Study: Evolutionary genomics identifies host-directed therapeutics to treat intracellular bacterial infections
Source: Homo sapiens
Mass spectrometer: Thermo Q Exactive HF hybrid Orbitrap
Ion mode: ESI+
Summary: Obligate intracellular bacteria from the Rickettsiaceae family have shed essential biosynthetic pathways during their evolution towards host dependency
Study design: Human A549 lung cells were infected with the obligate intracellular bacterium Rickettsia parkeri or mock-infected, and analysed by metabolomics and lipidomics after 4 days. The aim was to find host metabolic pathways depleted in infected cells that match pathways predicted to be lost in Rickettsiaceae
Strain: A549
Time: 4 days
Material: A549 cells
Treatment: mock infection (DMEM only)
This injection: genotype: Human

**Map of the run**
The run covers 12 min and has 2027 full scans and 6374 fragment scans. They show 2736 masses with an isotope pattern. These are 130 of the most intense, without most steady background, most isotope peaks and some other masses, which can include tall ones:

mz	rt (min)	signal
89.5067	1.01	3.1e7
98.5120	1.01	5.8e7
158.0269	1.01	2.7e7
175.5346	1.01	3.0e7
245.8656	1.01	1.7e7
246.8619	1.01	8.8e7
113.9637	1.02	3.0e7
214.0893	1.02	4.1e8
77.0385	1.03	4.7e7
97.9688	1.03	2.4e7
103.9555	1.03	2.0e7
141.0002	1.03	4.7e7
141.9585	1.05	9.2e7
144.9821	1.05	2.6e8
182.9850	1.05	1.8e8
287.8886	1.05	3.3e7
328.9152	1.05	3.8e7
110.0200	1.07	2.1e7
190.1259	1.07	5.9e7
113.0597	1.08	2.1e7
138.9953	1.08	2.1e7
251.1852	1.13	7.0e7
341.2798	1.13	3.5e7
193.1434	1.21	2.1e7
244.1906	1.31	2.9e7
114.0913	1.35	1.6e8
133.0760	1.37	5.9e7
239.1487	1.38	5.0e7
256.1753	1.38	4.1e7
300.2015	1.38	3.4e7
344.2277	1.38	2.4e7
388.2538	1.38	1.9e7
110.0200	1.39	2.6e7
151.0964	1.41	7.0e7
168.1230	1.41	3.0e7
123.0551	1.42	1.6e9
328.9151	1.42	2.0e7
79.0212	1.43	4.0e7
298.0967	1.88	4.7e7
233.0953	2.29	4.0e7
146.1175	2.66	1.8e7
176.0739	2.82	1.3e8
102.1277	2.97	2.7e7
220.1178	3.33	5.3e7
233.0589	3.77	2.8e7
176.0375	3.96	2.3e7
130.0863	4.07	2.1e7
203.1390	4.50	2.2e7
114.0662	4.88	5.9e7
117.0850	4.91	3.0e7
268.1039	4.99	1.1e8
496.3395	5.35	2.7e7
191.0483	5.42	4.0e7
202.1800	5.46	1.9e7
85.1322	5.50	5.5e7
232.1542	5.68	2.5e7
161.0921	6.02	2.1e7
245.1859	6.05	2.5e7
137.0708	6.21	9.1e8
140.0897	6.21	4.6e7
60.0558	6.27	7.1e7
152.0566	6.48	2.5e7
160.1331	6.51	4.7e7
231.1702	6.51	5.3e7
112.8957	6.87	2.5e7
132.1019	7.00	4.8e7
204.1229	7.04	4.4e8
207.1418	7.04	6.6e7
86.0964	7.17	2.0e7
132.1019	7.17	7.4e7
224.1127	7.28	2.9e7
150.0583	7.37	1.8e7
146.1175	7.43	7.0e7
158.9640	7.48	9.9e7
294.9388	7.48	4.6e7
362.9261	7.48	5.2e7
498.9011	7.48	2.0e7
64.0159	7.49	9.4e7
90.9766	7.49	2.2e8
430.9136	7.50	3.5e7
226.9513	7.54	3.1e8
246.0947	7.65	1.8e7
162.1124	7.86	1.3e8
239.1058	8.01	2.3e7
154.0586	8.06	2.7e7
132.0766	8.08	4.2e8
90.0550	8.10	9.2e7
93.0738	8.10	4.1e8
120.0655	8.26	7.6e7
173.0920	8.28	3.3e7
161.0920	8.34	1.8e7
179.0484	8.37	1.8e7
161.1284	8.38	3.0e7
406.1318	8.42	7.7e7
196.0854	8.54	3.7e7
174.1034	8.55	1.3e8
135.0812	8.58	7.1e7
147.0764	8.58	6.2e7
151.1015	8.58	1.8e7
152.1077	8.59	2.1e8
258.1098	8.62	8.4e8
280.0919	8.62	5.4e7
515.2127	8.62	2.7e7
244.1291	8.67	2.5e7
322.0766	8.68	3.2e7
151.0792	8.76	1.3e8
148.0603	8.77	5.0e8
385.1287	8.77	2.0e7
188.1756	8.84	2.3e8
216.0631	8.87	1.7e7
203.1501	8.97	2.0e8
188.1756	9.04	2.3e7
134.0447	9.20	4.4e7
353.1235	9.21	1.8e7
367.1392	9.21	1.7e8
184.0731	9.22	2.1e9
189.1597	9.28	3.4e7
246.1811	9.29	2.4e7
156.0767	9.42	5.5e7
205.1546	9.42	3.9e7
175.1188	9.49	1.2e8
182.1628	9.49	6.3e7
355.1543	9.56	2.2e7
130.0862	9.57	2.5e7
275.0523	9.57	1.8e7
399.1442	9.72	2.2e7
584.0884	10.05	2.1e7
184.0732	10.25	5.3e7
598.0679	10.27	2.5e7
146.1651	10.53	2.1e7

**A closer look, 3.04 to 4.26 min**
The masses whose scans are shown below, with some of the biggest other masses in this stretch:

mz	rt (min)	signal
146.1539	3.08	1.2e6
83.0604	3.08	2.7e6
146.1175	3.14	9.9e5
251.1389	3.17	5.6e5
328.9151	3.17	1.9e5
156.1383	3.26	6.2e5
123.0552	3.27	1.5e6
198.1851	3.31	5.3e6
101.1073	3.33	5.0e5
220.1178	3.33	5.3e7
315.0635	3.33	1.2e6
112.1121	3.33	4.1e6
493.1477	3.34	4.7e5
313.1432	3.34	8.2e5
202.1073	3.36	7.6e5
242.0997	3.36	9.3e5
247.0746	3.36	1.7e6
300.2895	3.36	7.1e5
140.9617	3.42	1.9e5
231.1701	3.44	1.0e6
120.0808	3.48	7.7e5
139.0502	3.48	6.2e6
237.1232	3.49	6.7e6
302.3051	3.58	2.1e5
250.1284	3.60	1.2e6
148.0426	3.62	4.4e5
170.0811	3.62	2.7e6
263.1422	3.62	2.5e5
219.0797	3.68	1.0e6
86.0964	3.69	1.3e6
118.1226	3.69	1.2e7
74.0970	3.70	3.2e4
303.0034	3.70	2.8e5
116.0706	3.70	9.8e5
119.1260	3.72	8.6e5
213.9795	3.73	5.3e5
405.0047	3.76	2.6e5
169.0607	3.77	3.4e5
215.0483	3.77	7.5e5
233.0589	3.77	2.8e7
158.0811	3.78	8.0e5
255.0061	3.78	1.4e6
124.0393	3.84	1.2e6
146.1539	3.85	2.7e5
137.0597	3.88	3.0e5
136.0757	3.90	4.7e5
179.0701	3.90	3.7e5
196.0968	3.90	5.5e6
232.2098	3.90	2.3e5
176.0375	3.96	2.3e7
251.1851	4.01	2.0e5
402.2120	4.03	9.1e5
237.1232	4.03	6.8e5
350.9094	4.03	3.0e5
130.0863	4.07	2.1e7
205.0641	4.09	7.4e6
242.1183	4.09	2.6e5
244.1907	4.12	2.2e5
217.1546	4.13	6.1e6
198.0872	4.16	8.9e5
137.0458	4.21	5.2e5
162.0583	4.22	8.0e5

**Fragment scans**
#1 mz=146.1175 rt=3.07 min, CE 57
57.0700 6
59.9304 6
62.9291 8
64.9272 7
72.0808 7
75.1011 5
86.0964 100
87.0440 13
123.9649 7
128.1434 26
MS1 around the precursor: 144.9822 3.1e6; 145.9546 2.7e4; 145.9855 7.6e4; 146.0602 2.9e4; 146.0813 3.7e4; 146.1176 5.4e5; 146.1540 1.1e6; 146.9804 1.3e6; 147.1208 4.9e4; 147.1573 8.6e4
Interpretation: Composition C7H16NO2+; not identified further. Estimated probability 1.00. Likely class: Carboxylic acids and derivatives.
Peaks: 57.0700 = C4H9+ (C3H7NO2 lost); 72.0808 = C4H10N+ (C3H6O2 lost); 86.0964 = C5H12N+ (C2H4O2 lost); 87.0440 = C4H7O2+ (C3H9N lost)

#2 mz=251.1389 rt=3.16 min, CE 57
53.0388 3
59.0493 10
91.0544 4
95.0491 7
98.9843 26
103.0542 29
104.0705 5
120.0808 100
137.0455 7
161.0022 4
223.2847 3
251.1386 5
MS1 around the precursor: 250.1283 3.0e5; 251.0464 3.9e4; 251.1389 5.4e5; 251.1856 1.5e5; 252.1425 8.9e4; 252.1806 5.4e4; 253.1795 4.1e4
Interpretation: Likely formula C13H18N2O3 ([M+H]+, ion C13H19N2O3+). Estimated probability 0.93. Likely class: Carboxylic acids and derivatives.
Peaks: 59.0493 = C3H7O+; 95.0491 = C6H7O+; 103.0542 = C8H7+; 104.0705 = C4H10NO2+; 120.0808 = C8H10N+; 251.1386 = precursor

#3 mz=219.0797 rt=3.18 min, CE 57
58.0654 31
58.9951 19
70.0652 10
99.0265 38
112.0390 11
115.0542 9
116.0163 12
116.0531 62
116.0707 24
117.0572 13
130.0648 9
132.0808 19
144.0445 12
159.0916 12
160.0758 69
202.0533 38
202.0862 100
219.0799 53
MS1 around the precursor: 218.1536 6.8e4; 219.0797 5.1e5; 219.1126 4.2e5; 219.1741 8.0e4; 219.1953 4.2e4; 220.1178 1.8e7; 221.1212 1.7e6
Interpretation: Likely formula C8H14N2O3S ([M+H]+, ion C8H15N2O3S+). This spectrum alone may not be enough to confirm it. Estimated probability 0.70. The spectrum may be mixed.
Structure candidates for C8H14N2O3S [M+H]+, most likely first: CC1(C)NC(C(=O)NCC(=O)O)CS1 (in silico) 8%; C=CCSCC(N)C(=O)NCC(=O)O (in silico) 3%; none of these 89%
Peaks: 58.0654 = C3H8N+; 58.9951 = C2H3S+; 70.0652 = C4H8N+; 99.0265 = C5H7S+; 112.0390 = C5H6NO2+; 116.0163 = C4H6NOS+; 116.0531 = C5H10NS+; 116.0707 = C5H10NO2+; 202.0533 = C8H12NO3S+ (NH3 lost); 219.0799 = precursor

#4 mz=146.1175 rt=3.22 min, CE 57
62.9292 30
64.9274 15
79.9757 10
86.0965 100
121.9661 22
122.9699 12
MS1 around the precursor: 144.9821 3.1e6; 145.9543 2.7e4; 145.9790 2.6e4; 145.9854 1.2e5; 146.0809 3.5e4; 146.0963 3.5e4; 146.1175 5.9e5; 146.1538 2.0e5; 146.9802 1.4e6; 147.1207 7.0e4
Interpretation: Composition C7H16NO2+; not identified further. Estimated probability 1.00. Likely class: Carboxylic acids and derivatives.
Peaks: 86.0965 = C5H12N+ (C2H4O2 lost)

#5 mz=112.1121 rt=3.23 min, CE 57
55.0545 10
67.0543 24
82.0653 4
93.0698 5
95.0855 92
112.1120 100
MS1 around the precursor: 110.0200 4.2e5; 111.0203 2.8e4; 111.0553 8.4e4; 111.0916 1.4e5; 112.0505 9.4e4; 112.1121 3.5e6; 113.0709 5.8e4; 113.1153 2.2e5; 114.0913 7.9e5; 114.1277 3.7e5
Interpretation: Composition C7H14N+; not identified further. Estimated probability 1.00.
Peaks: 55.0545 = C4H7+ (C3H7N lost); 67.0543 = C5H7+ (C2H7N lost); 82.0653 = C5H8N+ (C2H6 lost); 95.0855 = C7H11+ (NH3 lost); 112.1120 = precursor

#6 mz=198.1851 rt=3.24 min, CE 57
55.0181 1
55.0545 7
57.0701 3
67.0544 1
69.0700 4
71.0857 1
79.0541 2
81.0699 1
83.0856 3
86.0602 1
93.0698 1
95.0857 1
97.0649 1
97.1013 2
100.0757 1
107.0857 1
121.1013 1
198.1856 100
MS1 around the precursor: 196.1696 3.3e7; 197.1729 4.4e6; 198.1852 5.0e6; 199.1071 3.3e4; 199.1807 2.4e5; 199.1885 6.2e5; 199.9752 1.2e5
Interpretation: Composition C12H24NO+; not identified further. Estimated probability 1.00.
Structure candidates, most likely first: Azacyclotridecan-2-one, O=C1CCCCCCCCCCCN1 as [M+H]+ 46%; 5-aminododecanoic acid, CCCCCCCC(N)CCCC(=O)O as [M+H-H2O]+ 3%; none of these 51%
Peaks: 55.0181 = C3H3O+; 55.0545 = C4H7+; 57.0701 = C4H9+; 67.0544 = C5H7+; 69.0700 = C5H9+; 71.0857 = C5H11+; 79.0541 = C6H7+; 81.0699 = C6H9+; 83.0856 = C6H11+; 86.0602 = C4H8NO+; 93.0698 = C7H9+; 95.0857 = C7H11+; 97.0649 = C6H9O+; 97.1013 = C7H13+; 100.0757 = C5H10NO+ (C7H14 lost); 107.0857 = C8H11+; 121.1013 = C9H13+; 198.1856 = precursor

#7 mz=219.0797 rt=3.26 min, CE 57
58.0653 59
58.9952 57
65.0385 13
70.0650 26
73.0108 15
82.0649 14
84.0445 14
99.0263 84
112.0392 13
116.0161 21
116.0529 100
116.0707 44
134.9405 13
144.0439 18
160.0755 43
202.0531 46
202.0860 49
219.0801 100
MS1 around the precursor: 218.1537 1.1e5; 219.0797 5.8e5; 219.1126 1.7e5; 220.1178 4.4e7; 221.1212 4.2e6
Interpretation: Likely formula C8H14N2O3S ([M+H]+, ion C8H15N2O3S+). Estimated probability 0.95. Likely class: Carboxylic acids and derivatives.
Structure candidates for C8H14N2O3S [M+H]+, most likely first: CC1(C)NC(C(=O)NCC(=O)O)CS1 (in silico) 11%; C=CCSCC(N)C(=O)NCC(=O)O (in silico) 5%; none of these 84%
Peaks: 58.0653 = C3H8N+; 58.9952 = C2H3S+; 65.0385 = C5H5+; 70.0650 = C4H8N+; 73.0108 = C3H5S+; 82.0649 = C5H8N+; 84.0445 = C4H6NO+; 99.0263 = C5H7S+; 112.0392 = C5H6NO2+; 116.0161 = C4H6NOS+; 116.0529 = C5H10NS+; 116.0707 = C5H10NO2+; 202.0531 = C8H12NO3S+ (NH3 lost); 219.0801 = precursor

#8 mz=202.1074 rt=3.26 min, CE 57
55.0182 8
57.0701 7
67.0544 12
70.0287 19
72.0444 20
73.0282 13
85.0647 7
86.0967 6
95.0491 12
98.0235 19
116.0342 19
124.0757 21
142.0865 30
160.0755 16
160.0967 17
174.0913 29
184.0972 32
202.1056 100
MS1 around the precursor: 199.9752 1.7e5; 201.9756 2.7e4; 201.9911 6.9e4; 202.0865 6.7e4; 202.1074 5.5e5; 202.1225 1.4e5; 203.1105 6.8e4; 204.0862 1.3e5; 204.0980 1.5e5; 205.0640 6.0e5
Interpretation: Losses from the precursor: H2O to 184.0972, C2H2O to 160.0967, C2H4O2 to 142.0865. Fragments with one fitting formula: 160.0967 C7H14NO3+, 142.0865 C7H12NO2+, 124.0757 C7H10NO+, 116.0342 C4H6NO3+, 98.0235 C4H4NO2+, 95.0491 C6H7O+, 86.0967 C5H12N+, 85.0647 C5H9O+, 73.0282 C3H5O2+, 72.0444 C3H6NO+, 70.0287 C3H4NO+, 67.0544 C5H7+, 57.0701 C4H9+, 55.0182 C3H3O+. No formula scored well. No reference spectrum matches.

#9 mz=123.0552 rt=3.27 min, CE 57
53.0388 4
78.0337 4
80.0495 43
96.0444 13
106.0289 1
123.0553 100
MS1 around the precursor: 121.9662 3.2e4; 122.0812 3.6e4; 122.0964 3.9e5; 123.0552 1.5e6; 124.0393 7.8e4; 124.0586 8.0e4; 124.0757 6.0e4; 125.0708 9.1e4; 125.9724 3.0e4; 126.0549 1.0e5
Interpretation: Neutral formula C6H6N2O ([M+H]+); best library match Nicotinamide, SMILES C(N)(=O)c1cccnc1. Class: Organoheterocyclic compounds > Pyridines and derivatives.
Peaks: 53.0388 = C4H5+ (C2H2N2O lost); 78.0337 = C5H4N+ (CH3NO lost); 80.0495 = C5H6N+ (HNCO lost); 96.0444 = C5H6NO+ (HCN lost); 106.0289 = C6H4NO+ (NH3 lost); 123.0553 = precursor

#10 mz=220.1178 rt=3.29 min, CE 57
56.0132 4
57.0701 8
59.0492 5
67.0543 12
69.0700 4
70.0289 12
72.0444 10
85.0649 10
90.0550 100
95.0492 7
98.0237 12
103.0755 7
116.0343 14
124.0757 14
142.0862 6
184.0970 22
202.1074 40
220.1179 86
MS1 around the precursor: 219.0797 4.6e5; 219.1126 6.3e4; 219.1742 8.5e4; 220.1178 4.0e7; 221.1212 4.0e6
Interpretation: C9H17NO5, seen as [M+H]+. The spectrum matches pantothenic acid, OC(C(=O)NCCC(=O)O)C(C)(C)CO (MSI level 2). Belongs to Organooxygen compounds.
Peaks: 57.0701 = C4H9+; 59.0492 = C3H7O+; 67.0543 = C5H7+; 69.0700 = C5H9+; 70.0289 = C3H4NO+; 72.0444 = C3H6NO+; 85.0649 = C5H9O+; 90.0550 = C3H8NO2+; 95.0492 = C6H7O+; 98.0237 = C4H4NO2+; 103.0755 = C5H11O2+; 116.0343 = C4H6NO3+; 124.0757 = C7H10NO+; 142.0862 = C7H12NO2+ (C2H6O3 lost); 184.0970 = C9H14NO3+ (2 H2O lost); 202.1074 = C9H16NO4+ (H2O lost); 220.1179 = precursor

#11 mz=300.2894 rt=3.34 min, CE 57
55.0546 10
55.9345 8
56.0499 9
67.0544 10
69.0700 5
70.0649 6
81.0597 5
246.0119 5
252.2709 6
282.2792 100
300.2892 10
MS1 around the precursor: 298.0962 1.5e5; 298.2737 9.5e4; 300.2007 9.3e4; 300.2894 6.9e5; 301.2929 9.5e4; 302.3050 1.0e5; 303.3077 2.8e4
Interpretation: Likely formula C18H37NO2 ([M+H]+, ion C18H38NO2+). Estimated probability 0.99.
Peaks: 55.0546 = C4H7+; 56.0499 = C3H6N+; 67.0544 = C5H7+; 69.0700 = C5H9+; 70.0649 = C4H8N+; 282.2792 = C18H36NO+ (H2O lost); 300.2892 = precursor

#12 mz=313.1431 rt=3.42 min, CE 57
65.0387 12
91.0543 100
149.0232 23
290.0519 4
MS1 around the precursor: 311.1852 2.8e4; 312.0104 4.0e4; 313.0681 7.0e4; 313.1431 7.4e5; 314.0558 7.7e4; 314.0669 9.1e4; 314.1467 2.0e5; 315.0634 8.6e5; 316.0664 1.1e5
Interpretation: Composition C19H21O4+; not identified further. Estimated probability 1.00. Likely class: Benzene and substituted derivatives.
Peaks: 65.0387 = C5H5+; 91.0543 = C7H7+; 149.0232 = C8H5O3+

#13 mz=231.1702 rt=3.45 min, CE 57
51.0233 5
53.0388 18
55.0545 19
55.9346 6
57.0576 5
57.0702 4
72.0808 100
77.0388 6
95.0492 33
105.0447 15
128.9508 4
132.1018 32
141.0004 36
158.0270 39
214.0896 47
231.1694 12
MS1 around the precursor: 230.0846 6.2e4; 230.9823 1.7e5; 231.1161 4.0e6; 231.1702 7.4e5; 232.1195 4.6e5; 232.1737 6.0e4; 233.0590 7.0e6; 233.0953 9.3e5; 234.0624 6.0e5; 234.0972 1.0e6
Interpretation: Likely formula C11H22N2O3 ([M+H]+, ion C11H23N2O3+). Estimated probability 0.97. Likely class: Carboxylic acids and derivatives.
Structure candidates for C11H22N2O3 [M+H]+, most likely first: ValylIsoleucine, CCC(C)C(NC(=O)C(N)C(C)C)C(=O)O 11%; Valylleucine, CC(C)CC(NC(=O)C(N)C(C)C)C(=O)O 9%; none of these 80%
Peaks: 51.0233 = C4H3+; 53.0388 = C4H5+; 55.0545 = C4H7+; 72.0808 = C4H10N+; 77.0388 = C6H5+; 95.0492 = C6H7O+; 105.0447 = C6H5N2+; 132.1018 = C6H14NO2+ (C5H9NO lost); 231.1694 = precursor

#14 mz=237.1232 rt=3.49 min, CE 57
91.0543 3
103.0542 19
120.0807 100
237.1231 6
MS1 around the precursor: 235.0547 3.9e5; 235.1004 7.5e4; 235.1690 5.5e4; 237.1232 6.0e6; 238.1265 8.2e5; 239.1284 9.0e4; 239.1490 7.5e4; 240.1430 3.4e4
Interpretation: Likely formula C12H16N2O3 ([M+H]+, ion C12H17N2O3+). Estimated probability 1.00. Likely class: Carboxylic acids and derivatives.
Peaks: 103.0542 = C8H7+; 120.0807 = C8H10N+; 237.1231 = precursor

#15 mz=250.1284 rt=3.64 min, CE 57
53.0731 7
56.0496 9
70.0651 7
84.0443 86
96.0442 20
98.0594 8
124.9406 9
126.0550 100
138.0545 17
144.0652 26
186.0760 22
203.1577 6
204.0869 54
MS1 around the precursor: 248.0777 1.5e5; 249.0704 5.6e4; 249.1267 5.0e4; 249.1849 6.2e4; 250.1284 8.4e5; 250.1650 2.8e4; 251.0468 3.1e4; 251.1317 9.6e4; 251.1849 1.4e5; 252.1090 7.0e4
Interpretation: [M+H]+ of C10H19NO6; best candidate, uncertain: CCOC1OC(CO)C(O)C(O)C1NC(C)=O. Estimated probability 0.70. Likely class: Organooxygen compounds.
Structure candidates for C10H19NO6 [M+H]+, most likely first: CCOC1OC(CO)C(O)C(O)C1NC(C)=O 70%; none of these 30%
Peaks: 56.0496 = C3H6N+; 70.0651 = C4H8N+; 84.0443 = C4H6NO+; 96.0442 = C5H6NO+; 98.0594 = C5H8NO+; 126.0550 = C6H8NO2+; 138.0545 = C7H8NO2+; 144.0652 = C6H10NO3+; 186.0760 = C8H12NO4+; 204.0869 = C8H14NO5+ (C2H6O lost)

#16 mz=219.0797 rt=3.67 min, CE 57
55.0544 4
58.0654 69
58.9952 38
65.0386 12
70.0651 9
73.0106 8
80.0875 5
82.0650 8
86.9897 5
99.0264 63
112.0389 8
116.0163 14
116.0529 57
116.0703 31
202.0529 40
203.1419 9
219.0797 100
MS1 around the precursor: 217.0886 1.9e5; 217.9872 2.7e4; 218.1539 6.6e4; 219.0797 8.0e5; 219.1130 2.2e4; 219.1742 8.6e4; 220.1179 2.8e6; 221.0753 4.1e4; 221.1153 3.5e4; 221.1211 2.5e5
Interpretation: Likely formula C8H14N2O3S ([M+H]+, ion C8H15N2O3S+). Estimated probability 0.96. Likely class: Carboxylic acids and derivatives.
Structure candidates for C8H14N2O3S [M+H]+, most likely first: CC1(C)NC(C(=O)NCC(=O)O)CS1 (in silico) 11%; C=CCSCC(N)C(=O)NCC(=O)O (in silico) 5%; none of these 84%
Peaks: 55.0544 = C4H7+; 58.0654 = C3H8N+; 58.9952 = C2H3S+; 65.0386 = C5H5+; 70.0651 = C4H8N+; 73.0106 = C3H5S+; 82.0650 = C5H8N+; 86.9897 = C3H3OS+; 99.0264 = C5H7S+; 112.0389 = C5H6NO2+; 116.0163 = C4H6NOS+; 116.0529 = C5H10NS+; 116.0703 = C5H10NO2+; 202.0529 = C8H12NO3S+ (NH3 lost); 219.0797 = precursor

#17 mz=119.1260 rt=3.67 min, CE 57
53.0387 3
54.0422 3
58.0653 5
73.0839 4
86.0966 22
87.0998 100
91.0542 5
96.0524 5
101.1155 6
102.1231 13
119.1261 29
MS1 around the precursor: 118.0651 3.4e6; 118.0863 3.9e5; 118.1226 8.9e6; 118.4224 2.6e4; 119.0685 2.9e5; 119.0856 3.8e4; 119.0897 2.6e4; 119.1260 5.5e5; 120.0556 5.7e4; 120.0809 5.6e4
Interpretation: Composition C6H16NO+; not identified further. The selected precursor is its M+1 isotope peak.

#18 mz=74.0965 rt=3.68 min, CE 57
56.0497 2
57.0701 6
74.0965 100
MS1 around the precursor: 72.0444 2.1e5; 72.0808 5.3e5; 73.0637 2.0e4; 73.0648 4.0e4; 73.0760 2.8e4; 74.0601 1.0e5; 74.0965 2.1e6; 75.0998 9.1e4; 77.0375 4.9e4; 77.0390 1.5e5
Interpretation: Composition C4H12N+; not identified further. Estimated probability 1.00. Likely class: Organonitrogen compounds. Possibly formed in the source.
Peaks: 57.0701 = C4H9+ (NH3 lost); 74.0965 = precursor

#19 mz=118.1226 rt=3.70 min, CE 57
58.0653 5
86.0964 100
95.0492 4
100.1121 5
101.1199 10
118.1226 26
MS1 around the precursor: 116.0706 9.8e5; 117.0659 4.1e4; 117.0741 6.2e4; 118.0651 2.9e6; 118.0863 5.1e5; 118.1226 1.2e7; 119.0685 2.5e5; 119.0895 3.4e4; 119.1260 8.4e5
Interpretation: Composition C6H16NO+; not identified further. Estimated probability 1.00.
Structure candidates for C6H15NO [M+H]+, most likely first: N,N-diethylethanamine oxide, CC[N+]([O-])(CC)CC 11%; none of these 89%
Peaks: 58.0653 = C3H8N+ (C3H8O lost); 86.0964 = C5H12N+ (CH4O lost); 100.1121 = C6H14N+ (H2O lost); 118.1226 = precursor

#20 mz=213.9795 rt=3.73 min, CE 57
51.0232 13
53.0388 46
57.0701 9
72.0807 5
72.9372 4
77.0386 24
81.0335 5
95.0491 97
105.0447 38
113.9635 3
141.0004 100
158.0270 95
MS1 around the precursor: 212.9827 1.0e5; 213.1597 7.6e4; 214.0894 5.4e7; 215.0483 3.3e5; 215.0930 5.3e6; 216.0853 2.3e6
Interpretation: Fragments with one fitting formula: 51.0232 C4H3+. No formula scored well. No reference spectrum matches. The spectrum may be mixed.

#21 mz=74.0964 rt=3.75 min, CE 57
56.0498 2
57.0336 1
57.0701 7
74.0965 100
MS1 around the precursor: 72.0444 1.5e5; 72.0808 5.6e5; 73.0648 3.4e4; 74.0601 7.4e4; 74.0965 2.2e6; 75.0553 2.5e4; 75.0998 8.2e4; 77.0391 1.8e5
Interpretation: Composition C4H12N+; not identified further. Estimated probability 1.00. Likely class: Organonitrogen compounds. Possibly formed in the source.
Peaks: 57.0701 = C4H9+ (NH3 lost); 74.0965 = precursor

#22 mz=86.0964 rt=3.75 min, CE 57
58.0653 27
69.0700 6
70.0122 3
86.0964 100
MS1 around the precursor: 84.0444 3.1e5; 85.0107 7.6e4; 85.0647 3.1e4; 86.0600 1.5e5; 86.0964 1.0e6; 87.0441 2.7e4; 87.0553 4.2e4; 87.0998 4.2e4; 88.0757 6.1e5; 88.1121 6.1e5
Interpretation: Likely formula C5H11N ([M+H]+, ion C5H12N+). Estimated probability 0.83.
Peaks: 58.0653 = C3H8N+ (C2H4 lost); 69.0700 = C5H9+ (NH3 lost); 86.0964 = precursor

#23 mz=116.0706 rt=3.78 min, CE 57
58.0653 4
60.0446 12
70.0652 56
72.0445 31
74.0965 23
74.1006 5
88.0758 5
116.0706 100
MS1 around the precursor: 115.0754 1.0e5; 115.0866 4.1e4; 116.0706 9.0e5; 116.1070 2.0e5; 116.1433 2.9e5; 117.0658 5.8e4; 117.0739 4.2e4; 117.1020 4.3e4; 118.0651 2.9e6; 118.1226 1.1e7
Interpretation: Tentatively Proline, O=C(O)C1CCCN1 or a related isomer (C5H9NO2, [M+H]+). Estimated probability 0.54. Likely class: Carboxylic acids and derivatives.
Structure candidates for C5H9NO2 [M+H]+, most likely first: Proline, O=C(O)C1CCCN1 37%; none of these 63%
Peaks: 58.0653 = C3H8N+ (C2H2O2 lost); 60.0446 = C2H6NO+ (C3H4O lost); 70.0652 = C4H8N+ (CH2O2 lost); 72.0445 = C3H6NO+ (C2H4O lost); 88.0758 = C4H10NO+ (CO lost); 116.0706 = precursor

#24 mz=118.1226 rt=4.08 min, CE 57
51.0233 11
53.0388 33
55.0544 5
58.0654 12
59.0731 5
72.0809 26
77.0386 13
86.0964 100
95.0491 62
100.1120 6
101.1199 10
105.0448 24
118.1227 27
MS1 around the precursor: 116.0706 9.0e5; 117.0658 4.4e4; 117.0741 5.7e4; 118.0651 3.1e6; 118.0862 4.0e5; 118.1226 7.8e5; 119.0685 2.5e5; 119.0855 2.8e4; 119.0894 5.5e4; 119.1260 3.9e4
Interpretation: Composition C6H16NO+; not identified further. Estimated probability 0.99.
Structure candidates for C6H15NO [M+H]+, most likely first: N,N-diethylethanamine oxide, CC[N+]([O-])(CC)CC 21%; none of these 79%
Peaks: 53.0388 = C4H5+; 55.0544 = C4H7+; 58.0654 = C3H8N+ (C3H8O lost); 72.0809 = C4H10N+ (C2H6O lost); 86.0964 = C5H12N+ (CH4O lost); 100.1120 = C6H14N+ (H2O lost); 118.1227 = precursor

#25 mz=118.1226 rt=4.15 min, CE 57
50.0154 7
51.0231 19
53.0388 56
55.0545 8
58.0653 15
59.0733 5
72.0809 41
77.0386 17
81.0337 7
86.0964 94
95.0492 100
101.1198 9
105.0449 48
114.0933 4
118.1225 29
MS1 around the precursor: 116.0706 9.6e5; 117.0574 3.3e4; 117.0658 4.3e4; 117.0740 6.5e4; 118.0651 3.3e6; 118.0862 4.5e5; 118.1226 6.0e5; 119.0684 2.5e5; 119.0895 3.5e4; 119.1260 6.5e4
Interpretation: Composition C6H16NO+; not identified further. Estimated probability 0.99. The spectrum may be mixed.
Structure candidates for C6H15NO [M+H]+, most likely first: N,N-diethylethanamine oxide, CC[N+]([O-])(CC)CC 21%; none of these 79%
Peaks: 53.0388 = C4H5+; 55.0545 = C4H7+; 58.0653 = C3H8N+ (C3H8O lost); 72.0809 = C4H10N+ (C2H6O lost); 86.0964 = C5H12N+ (CH4O lost); 118.1225 = precursor

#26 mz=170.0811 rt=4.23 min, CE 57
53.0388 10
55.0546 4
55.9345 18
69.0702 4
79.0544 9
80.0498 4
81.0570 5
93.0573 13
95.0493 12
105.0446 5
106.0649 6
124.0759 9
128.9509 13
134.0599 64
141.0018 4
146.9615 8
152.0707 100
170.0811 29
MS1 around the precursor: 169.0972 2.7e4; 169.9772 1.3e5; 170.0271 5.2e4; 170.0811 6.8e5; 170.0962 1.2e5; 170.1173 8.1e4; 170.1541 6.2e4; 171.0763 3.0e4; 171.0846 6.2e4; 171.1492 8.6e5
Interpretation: Likely pyridoxine, Cc1ncc(CO)c(CO)c1O (C8H11NO3, [M+H]+). Estimated probability 0.89. Likely class: Pyridines and derivatives.
Structure candidates for C8H11NO3 [M+H]+, most likely first: pyridoxine, Cc1ncc(CO)c(CO)c1O 89%; none of these 11%
Peaks: 53.0388 = C4H5+; 55.0546 = C4H7+; 79.0544 = C6H7+ (C2H5NO3 lost); 80.0498 = C5H6N+ (C3H6O3 lost); 93.0573 = C6H7N+•; 95.0493 = C6H7O+ (C2H5NO2 lost); 106.0649 = C7H8N+ (CH2O2 + H2O lost); 124.0759 = C7H10NO+ (CH2O2 lost); 134.0599 = C8H8NO+ (2 H2O lost); 152.0707 = C8H10NO2+ (H2O lost); 170.0811 = precursor

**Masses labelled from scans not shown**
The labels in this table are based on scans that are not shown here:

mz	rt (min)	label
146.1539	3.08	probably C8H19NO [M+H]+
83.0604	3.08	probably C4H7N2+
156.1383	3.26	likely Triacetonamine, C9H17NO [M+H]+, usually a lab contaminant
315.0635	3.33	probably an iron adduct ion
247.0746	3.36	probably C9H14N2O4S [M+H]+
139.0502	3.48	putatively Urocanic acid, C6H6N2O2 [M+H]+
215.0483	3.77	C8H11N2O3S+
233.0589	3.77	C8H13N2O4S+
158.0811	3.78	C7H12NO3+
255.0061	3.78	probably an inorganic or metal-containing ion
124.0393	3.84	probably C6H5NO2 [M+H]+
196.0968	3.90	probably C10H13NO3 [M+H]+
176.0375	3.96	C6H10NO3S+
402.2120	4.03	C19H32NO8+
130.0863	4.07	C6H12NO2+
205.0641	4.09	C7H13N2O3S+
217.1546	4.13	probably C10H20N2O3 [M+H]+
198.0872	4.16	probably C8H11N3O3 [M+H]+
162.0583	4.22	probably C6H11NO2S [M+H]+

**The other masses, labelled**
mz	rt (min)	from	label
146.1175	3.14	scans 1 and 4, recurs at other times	C7H16NO2+ (perhaps background, or a peak's tail)
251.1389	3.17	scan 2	probably C13H18N2O3 [M+H]+
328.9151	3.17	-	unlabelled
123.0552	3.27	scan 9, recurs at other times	putatively Nicotinamide, C6H6N2O [M+H]+ (perhaps background, or a peak's tail)
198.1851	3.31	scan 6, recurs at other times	C12H24NO+ (perhaps background, or a peak's tail)
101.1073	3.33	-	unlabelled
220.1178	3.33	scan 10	putatively pantothenic acid, C9H17NO5 [M+H]+
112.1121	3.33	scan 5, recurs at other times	C7H14N+ (perhaps background, or a peak's tail)
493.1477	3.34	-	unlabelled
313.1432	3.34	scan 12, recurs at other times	C19H21O4+ (perhaps background, or a peak's tail)
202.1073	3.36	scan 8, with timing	probably [M+H-H2O]+ of the molecule that gives 220.1178 (putatively pantothenic acid)
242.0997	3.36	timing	probably [M+Na]+ of the molecule that gives 220.1178 (putatively pantothenic acid)
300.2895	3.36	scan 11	probably C18H37NO2 [M+H]+
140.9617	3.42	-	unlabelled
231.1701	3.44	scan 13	probably C11H22N2O3 [M+H]+
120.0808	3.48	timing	probably an in-source fragment of the molecule that gives 237.1232 (C12H16N2O3)
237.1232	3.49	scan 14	probably C12H16N2O3 [M+H]+
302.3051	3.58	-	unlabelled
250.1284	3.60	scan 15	tentatively CCOC1OC(CO)C(O)C(O)C1NC(C)=O, C10H19NO6 [M+H]+
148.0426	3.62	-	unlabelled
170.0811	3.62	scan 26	likely pyridoxine, C8H11NO3 [M+H]+
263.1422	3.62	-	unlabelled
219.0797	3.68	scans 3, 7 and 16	probably C8H14N2O3S [M+H]+ (the spectrum may be mixed)
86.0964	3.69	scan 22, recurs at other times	probably C5H11N [M+H]+ (perhaps background, or a peak's tail)
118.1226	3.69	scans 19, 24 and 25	C6H16NO+
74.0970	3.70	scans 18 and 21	C4H12N+
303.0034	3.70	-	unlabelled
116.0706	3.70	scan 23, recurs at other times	tentatively Proline or an isomer, C5H9NO2 [M+H]+ (perhaps background, or a peak's tail)
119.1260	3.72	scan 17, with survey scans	probably an isotope peak of 118.1226
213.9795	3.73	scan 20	unlabelled
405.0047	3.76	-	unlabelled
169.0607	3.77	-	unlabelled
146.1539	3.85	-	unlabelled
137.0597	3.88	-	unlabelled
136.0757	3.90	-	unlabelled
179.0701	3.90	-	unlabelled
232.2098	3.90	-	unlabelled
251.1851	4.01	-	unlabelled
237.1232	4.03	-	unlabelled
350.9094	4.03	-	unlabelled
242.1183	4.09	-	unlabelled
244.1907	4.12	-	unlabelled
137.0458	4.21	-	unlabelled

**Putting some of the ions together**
- At 3.33 min, 3 masses probably come from one molecule, putatively pantothenic acid (C9H17NO5): 220.1178 [M+H]+, 242.0997 [M+Na]+ and 202.1073 [M+H-H2O]+.
- At 3.49 min, 2 masses probably come from one molecule, C12H16N2O3: 237.1232 [M+H]+ and 120.0808 fragment.